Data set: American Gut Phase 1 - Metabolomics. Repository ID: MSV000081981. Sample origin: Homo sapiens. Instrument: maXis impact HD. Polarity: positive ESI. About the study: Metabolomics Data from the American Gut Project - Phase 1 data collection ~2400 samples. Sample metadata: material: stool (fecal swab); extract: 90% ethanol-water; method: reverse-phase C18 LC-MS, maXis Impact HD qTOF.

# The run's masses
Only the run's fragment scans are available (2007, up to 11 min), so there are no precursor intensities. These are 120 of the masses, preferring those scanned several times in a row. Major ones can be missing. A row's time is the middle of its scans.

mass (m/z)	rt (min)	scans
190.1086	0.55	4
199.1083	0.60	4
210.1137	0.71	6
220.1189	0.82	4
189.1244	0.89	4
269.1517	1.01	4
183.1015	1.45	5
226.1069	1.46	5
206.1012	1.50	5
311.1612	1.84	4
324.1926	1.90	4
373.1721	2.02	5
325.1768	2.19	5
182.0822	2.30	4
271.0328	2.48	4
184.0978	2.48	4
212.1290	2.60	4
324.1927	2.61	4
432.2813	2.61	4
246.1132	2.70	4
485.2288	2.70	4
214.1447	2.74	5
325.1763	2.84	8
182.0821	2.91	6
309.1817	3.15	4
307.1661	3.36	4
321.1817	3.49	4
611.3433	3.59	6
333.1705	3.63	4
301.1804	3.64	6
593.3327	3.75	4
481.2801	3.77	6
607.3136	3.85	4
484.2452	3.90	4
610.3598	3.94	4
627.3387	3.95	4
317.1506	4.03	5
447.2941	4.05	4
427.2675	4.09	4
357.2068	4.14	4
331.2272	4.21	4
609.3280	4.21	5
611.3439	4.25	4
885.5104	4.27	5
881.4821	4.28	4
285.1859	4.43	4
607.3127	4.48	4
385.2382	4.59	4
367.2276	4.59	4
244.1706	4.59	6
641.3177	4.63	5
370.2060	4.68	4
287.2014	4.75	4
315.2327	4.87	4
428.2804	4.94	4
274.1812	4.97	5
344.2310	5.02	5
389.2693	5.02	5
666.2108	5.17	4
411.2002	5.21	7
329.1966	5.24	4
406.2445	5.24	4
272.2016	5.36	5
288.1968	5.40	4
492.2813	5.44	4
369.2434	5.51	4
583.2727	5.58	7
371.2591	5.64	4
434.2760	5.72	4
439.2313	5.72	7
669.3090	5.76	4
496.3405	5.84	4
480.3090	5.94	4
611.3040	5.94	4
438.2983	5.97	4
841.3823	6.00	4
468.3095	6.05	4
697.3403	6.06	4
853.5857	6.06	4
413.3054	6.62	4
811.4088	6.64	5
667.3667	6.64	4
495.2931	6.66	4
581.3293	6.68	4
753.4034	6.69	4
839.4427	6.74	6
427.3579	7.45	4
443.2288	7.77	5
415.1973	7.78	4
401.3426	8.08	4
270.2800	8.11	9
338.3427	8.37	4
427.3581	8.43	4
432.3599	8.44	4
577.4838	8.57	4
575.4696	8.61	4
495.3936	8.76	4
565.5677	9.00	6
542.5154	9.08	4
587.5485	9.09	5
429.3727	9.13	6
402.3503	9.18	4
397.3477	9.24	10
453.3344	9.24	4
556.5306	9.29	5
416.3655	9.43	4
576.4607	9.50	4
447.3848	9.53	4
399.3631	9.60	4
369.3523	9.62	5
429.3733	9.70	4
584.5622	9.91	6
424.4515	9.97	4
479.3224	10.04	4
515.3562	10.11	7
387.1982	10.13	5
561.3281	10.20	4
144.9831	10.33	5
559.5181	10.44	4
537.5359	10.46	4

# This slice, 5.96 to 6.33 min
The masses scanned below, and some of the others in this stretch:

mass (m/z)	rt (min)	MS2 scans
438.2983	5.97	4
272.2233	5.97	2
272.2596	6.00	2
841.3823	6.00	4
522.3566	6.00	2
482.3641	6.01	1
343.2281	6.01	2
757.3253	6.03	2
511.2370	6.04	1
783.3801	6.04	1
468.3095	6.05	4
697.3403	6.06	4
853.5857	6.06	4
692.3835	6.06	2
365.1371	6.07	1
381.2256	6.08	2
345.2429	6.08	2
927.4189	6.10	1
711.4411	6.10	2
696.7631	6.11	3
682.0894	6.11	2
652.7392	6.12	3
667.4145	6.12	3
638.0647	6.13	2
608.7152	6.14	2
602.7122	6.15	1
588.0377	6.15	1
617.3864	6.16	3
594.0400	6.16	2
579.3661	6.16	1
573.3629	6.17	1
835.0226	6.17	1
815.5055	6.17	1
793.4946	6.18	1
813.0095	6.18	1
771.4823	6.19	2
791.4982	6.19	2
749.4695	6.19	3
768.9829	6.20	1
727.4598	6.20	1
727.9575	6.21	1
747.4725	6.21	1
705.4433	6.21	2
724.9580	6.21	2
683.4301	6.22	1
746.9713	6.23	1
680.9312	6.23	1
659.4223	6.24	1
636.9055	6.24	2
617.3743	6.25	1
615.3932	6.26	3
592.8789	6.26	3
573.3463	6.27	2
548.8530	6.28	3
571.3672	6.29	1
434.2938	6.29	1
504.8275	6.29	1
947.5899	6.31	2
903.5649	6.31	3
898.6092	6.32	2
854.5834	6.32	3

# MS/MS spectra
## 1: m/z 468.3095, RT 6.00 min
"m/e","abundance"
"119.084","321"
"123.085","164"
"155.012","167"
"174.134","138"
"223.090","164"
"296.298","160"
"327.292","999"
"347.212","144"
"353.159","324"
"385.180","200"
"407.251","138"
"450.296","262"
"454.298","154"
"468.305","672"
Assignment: Lipid: LPE 17:0 (C22H46NO7P, [M+H]+).
Peak formulas, by exact mass:
155.012 = C3H8O5P+
296.298 = C19H38NO+
327.292 = C20H39O3+
454.298 = C21H45NO7P+ (loss of CH2)

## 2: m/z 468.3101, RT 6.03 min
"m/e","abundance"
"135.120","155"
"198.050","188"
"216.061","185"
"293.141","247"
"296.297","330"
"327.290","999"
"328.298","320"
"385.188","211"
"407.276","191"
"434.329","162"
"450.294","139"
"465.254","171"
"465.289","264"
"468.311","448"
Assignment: [M+H]+ of LPE 17:0, C22H46NO7P (rule-based lipid annotation).
Peak formulas, by exact mass:
296.297 = C19H38NO+
327.290 = C20H39O3+
468.311 = C22H47NO7P+ precursor

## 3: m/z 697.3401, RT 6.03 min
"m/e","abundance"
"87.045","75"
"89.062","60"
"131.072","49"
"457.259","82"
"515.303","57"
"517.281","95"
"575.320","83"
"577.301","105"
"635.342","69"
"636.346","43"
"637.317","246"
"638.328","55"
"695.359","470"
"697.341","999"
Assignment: Best ion formula, uncertain: C33H54NaO14+. This scan alone may not settle the call.

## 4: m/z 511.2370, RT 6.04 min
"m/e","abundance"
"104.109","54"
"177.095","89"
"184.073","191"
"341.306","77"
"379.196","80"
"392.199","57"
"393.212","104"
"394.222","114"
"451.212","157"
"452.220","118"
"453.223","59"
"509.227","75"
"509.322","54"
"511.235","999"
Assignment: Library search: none. Formula: undetermined. Precursor loses C5H8O4 to 379.196.

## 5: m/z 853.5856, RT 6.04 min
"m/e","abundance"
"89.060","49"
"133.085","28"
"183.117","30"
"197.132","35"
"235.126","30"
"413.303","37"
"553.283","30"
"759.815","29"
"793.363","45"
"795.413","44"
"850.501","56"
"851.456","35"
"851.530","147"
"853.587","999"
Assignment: Best ion formula, uncertain: C42H86NaO15+. This ion alone may not settle the call.

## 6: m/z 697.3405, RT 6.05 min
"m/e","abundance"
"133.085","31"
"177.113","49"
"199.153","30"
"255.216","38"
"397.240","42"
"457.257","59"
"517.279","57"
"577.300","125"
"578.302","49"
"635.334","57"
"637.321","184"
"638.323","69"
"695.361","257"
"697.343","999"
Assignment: Best ion formula, uncertain: C33H54NaO14+. This scan alone may not settle the call.

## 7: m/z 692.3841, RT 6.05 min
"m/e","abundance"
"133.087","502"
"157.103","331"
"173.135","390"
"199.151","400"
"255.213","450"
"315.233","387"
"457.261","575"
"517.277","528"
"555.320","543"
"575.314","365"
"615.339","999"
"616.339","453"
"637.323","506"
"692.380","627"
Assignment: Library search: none. Formula: undetermined. Small ions: 133.087 C6H13O3+. Possible markers: 133.087 (polyethylene glycol unit).

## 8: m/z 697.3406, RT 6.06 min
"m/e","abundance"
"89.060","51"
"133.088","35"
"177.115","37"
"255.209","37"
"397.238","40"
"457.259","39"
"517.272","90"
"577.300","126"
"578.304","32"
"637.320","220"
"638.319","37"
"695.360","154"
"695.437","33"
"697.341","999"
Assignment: Best ion formula, uncertain: C33H54NaO14+. This scan alone may not settle the call.
Peak formulas, by exact mass:
89.060 = C4H9O2+
133.088 = C6H13O3+
397.238 = C23H34NaO4+
457.259 = C25H38NaO6+
577.300 = C29H46NaO10+
637.320 = C31H50NaO12+ (loss of C2H4O2)
697.341 = C33H54NaO14+ precursor

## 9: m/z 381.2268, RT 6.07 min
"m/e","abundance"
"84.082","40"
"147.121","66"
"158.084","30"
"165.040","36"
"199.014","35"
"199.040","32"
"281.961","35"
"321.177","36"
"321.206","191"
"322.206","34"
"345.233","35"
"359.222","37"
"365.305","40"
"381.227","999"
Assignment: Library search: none. Formula: undetermined. Precursor loses C2H4O2 to 321.206. Small ions: 84.082 C5H10N+. Possible markers: 84.082 (lysine or pipecolate immonium).

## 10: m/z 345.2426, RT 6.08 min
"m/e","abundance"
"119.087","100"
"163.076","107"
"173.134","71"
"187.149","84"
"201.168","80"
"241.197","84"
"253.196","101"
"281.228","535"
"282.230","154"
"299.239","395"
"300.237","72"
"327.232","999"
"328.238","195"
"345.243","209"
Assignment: Ion formula C22H33O3+; adduct and structure open.
Peak formulas, by exact mass:
119.087 = C9H11+
163.076 = C10H11O2+
173.134 = C13H17+
187.149 = C14H19+
241.197 = C18H25+
253.196 = C19H25+ (loss of C3H8O3)
281.228 = C21H29+ (loss of CH2O2 + H2O)
299.239 = C21H31O+ (loss of CH2O2)
327.232 = C22H31O2+ (loss of H2O)
345.243 = C22H33O3+ precursor

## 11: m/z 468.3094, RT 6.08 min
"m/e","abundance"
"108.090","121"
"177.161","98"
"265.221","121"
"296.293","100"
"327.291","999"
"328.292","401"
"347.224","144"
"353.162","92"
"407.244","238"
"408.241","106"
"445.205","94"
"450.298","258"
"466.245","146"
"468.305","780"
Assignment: Lipid: LPE 17:0 (C22H46NO7P, [M+H]+).
Peak formulas, by exact mass:
327.291 = C20H39O3+

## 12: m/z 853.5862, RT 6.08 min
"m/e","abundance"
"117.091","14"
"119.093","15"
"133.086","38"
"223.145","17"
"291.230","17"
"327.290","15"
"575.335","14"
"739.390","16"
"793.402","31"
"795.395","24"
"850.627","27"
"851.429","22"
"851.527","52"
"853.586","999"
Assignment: Best ion formula, uncertain: C42H86NaO15+. This ion alone may not settle the call.

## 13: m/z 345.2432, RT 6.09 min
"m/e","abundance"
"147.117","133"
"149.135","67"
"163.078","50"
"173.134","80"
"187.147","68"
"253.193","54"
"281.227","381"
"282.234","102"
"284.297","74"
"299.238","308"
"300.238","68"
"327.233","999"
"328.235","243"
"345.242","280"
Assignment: Best ion formula, uncertain: C22H33O3+. This scan alone may not settle the call.
Peak formulas, by exact mass:
147.117 = C11H15+
173.134 = C13H17+
281.227 = C21H29+ (loss of CH2O2 + H2O)
299.238 = C21H31O+ (loss of CH2O2)
327.233 = C22H31O2+ (loss of H2O)
345.242 = C22H33O3+ precursor

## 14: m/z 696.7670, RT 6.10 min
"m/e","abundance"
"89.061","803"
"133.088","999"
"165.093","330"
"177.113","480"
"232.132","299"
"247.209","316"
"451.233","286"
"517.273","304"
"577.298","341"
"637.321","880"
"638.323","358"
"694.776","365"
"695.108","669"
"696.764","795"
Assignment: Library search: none. Formula: undetermined. Small ions: 165.093 C10H13O2+, 89.061 C4H9O2+. Possible markers: 89.061 (polyethylene glycol unit).

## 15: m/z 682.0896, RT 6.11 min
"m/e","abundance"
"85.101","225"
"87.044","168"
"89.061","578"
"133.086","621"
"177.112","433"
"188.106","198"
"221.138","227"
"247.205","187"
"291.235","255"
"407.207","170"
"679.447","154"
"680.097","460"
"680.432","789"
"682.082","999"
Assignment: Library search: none. Formula: undetermined. Small ions: 89.061 C4H9O2+, 87.044 C4H7O2+, 85.101 C6H13+. Possible markers: 89.061 (polyethylene glycol unit).

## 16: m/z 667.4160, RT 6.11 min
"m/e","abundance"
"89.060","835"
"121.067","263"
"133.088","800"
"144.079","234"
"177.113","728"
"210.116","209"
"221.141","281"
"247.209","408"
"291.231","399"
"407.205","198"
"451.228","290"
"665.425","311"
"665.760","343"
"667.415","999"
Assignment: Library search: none. Formula: undetermined. Small ions: 89.060 C4H9O2+. Possible markers: 89.060 (polyethylene glycol unit).

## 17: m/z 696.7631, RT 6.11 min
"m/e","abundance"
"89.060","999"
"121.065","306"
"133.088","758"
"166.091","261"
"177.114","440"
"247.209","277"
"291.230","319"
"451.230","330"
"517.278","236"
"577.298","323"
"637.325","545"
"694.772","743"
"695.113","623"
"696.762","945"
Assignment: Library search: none. Formula: undetermined. Small ions: 89.060 C4H9O2+. Possible markers: 89.060 (polyethylene glycol unit).

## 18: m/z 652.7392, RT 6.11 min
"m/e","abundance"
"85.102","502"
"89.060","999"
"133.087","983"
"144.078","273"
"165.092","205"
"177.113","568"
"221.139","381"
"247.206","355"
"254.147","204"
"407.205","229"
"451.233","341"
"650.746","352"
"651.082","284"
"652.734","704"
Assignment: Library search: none. Formula: undetermined. Small ions: 133.087 C6H13O3+, 89.060 C4H9O2+, 85.102 C6H13+. Possible markers: 133.087 (polyethylene glycol unit), 89.060 (polyethylene glycol unit).

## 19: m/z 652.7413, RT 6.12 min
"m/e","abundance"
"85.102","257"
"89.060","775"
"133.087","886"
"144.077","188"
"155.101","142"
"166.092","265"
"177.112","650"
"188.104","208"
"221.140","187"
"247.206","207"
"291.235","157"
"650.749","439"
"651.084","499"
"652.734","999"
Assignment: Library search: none. Formula: undetermined. Small ions: 144.077 C5H10N3O2+, 133.087 C6H13O3+, 89.060 C4H9O2+, 85.102 C6H13+. Possible markers: 133.087 (polyethylene glycol unit), 89.060 (polyethylene glycol unit).

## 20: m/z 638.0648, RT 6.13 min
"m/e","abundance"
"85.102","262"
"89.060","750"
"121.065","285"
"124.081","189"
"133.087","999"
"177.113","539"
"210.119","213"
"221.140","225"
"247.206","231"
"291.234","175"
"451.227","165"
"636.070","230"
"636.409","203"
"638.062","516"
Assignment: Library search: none. Formula: undetermined. Small ions: 133.087 C6H13O3+, 89.060 C4H9O2+, 85.102 C6H13+. Possible markers: 133.087 (polyethylene glycol unit), 89.060 (polyethylene glycol unit).

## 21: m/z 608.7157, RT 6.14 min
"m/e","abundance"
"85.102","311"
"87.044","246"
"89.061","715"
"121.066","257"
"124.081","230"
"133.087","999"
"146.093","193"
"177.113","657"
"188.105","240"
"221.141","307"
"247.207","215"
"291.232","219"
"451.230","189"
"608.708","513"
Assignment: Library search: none. Formula: undetermined. Small ions: 133.087 C6H13O3+, 121.066 C8H9O+, 89.061 C4H9O2+, 87.044 C4H7O2+, 85.102 C6H13+. Possible markers: 133.087 (polyethylene glycol unit), 89.061 (polyethylene glycol unit).

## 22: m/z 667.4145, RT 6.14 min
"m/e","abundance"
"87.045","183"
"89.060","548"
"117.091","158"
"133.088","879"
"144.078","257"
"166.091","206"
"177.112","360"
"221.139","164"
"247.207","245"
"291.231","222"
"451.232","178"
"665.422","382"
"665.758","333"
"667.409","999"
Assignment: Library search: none. Formula: undetermined. Small ions: 89.060 C4H9O2+, 87.045 C4H7O2+. Possible markers: 89.060 (polyethylene glycol unit).

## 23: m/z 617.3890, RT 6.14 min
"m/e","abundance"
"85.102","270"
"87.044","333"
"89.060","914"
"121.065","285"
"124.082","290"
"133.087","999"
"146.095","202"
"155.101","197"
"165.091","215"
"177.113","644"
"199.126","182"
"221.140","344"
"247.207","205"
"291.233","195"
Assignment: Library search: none. Formula: undetermined. Small ions: 133.087 C6H13O3+, 121.065 C8H9O+, 89.060 C4H9O2+, 87.044 C4H7O2+, 85.102 C6H13+. Possible markers: 133.087 (polyethylene glycol unit), 89.060 (polyethylene glycol unit).

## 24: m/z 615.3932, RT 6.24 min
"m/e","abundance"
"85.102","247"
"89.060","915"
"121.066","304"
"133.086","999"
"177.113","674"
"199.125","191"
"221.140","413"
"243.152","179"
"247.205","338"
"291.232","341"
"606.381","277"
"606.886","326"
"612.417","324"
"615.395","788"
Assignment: Best ion formula, uncertain: C29H59O13+. This scan alone may not settle the call.
Peak formulas, by exact mass:
85.102 = C6H13+
89.060 = C4H9O2+
121.066 = C8H9O+
133.086 = C6H13O3+
177.113 = C8H17O4+
221.140 = C10H21O5+
615.395 = C29H59O13+ precursor

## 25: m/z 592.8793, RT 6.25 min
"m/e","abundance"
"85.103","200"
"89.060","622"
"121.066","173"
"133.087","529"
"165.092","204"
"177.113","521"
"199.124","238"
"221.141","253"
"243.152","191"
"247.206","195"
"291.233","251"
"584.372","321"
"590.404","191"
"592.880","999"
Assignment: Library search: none. Formula: undetermined. Small ions: 133.087 C6H13O3+, 121.066 C8H9O+, 89.060 C4H9O2+. Possible markers: 133.087 (polyethylene glycol unit), 89.060 (polyethylene glycol unit).

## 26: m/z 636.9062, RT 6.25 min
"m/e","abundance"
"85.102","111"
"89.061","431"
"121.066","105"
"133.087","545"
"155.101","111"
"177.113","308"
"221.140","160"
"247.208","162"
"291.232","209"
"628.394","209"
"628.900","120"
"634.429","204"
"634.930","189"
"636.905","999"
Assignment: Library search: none. Formula: undetermined. Small ions: 133.087 C6H13O3+, 121.066 C8H9O+, 89.061 C4H9O2+, 85.102 C6H13+. Possible markers: 133.087 (polyethylene glycol unit), 89.061 (polyethylene glycol unit).

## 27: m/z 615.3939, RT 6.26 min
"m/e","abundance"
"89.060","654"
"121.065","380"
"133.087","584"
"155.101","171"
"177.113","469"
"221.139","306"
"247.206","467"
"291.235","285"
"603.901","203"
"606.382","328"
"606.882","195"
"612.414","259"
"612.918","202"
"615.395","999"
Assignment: Best ion formula, uncertain: C29H59O13+. This scan alone may not settle the call.
Peak formulas, by exact mass:
89.060 = C4H9O2+
121.065 = C8H9O+
133.087 = C6H13O3+
177.113 = C8H17O4+
221.139 = C10H21O5+
247.206 = C17H27O+
291.235 = C19H31O2+
615.395 = C29H59O13+ precursor

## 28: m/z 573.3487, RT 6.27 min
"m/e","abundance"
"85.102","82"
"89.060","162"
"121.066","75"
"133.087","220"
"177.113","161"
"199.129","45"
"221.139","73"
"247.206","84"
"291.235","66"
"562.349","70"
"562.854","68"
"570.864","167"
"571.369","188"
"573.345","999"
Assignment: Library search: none. Formula: undetermined. Small ions: 133.087 C6H13O3+, 121.066 C8H9O+, 89.060 C4H9O2+, 85.102 C6H13+. Possible markers: 133.087 (polyethylene glycol unit), 89.060 (polyethylene glycol unit).

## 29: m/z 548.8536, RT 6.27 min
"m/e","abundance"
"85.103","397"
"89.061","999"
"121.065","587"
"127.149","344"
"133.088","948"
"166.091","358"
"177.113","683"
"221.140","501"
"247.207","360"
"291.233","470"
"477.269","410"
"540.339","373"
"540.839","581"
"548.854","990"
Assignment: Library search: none. Formula: undetermined. Small ions: 127.149 C9H19+, 121.065 C8H9O+, 89.061 C4H9O2+. Possible markers: 89.061 (polyethylene glycol unit).

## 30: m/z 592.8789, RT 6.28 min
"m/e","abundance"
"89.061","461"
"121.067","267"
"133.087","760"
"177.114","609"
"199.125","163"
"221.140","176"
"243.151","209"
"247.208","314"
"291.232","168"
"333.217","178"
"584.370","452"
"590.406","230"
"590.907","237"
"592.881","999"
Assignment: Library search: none. Formula: undetermined. Small ions: 133.087 C6H13O3+, 89.061 C4H9O2+. Possible markers: 133.087 (polyethylene glycol unit), 89.061 (polyethylene glycol unit).

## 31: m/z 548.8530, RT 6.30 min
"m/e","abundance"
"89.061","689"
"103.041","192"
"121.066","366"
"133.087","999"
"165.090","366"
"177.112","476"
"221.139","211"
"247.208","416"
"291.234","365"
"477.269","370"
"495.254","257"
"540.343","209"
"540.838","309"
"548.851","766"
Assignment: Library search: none. Formula: undetermined. Small ions: 133.087 C6H13O3+, 121.066 C8H9O+, 89.061 C4H9O2+. Possible markers: 133.087 (polyethylene glycol unit), 89.061 (polyethylene glycol unit).

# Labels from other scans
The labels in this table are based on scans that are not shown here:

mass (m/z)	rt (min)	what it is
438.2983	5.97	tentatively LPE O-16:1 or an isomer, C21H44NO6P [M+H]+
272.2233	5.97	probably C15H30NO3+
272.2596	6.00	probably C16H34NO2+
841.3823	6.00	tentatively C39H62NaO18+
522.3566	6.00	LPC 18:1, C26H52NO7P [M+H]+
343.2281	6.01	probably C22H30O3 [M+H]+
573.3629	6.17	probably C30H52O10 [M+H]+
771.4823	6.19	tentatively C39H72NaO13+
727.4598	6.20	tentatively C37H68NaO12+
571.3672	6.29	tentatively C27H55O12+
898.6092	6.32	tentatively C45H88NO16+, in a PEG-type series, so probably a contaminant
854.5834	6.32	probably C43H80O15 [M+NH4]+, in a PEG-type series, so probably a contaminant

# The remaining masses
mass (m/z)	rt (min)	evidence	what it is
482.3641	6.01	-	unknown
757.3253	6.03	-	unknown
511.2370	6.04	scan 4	unknown
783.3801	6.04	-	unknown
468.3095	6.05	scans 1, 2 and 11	LPE 17:0, C22H46NO7P [M+H]+
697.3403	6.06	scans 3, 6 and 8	tentatively C33H54NaO14+
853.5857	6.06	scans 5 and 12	tentatively C42H86NaO15+
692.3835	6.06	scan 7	unknown
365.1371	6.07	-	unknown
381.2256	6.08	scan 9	unknown
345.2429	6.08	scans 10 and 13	C22H33O3+
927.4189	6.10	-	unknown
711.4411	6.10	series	likely a PEG-type polymer or detergent, one of a series with steps of C2H4O
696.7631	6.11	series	likely a PEG-type polymer or detergent, one of a series with steps of C2H4O
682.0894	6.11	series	likely a PEG-type polymer or detergent, one of a series with steps of C2H4O
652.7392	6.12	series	likely a PEG-type polymer or detergent, one of a series with steps of C2H4O
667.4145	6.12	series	likely a PEG-type polymer or detergent, one of a series with steps of C2H4O
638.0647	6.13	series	likely a PEG-type polymer or detergent, one of a series with steps of C2H4O
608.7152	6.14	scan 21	unknown
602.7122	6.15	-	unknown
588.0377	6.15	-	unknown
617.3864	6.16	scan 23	unknown
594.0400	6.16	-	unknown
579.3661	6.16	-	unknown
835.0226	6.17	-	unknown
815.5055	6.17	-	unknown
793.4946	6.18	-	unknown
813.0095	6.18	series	likely a PEG-type polymer or detergent, one of a series with steps of C2H4O
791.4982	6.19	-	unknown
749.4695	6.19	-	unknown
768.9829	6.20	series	likely a PEG-type polymer or detergent, one of a series with steps of C2H4O
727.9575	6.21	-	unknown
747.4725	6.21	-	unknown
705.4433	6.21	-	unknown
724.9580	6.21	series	likely a PEG-type polymer or detergent, one of a series with steps of C2H4O
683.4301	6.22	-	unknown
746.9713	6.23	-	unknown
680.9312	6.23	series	likely a PEG-type polymer or detergent, one of a series with steps of C2H4O
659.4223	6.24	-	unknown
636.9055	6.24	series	likely a PEG-type polymer or detergent, one of a series with steps of C2H4O
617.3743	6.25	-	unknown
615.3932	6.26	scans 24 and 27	tentatively C29H59O13+
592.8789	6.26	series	likely a PEG-type polymer or detergent, one of a series with steps of C2H4O
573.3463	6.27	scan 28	unknown
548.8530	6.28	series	likely a PEG-type polymer or detergent, one of a series with steps of C2H4O
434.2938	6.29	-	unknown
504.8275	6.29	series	likely a PEG-type polymer or detergent, one of a series with steps of C2H4O
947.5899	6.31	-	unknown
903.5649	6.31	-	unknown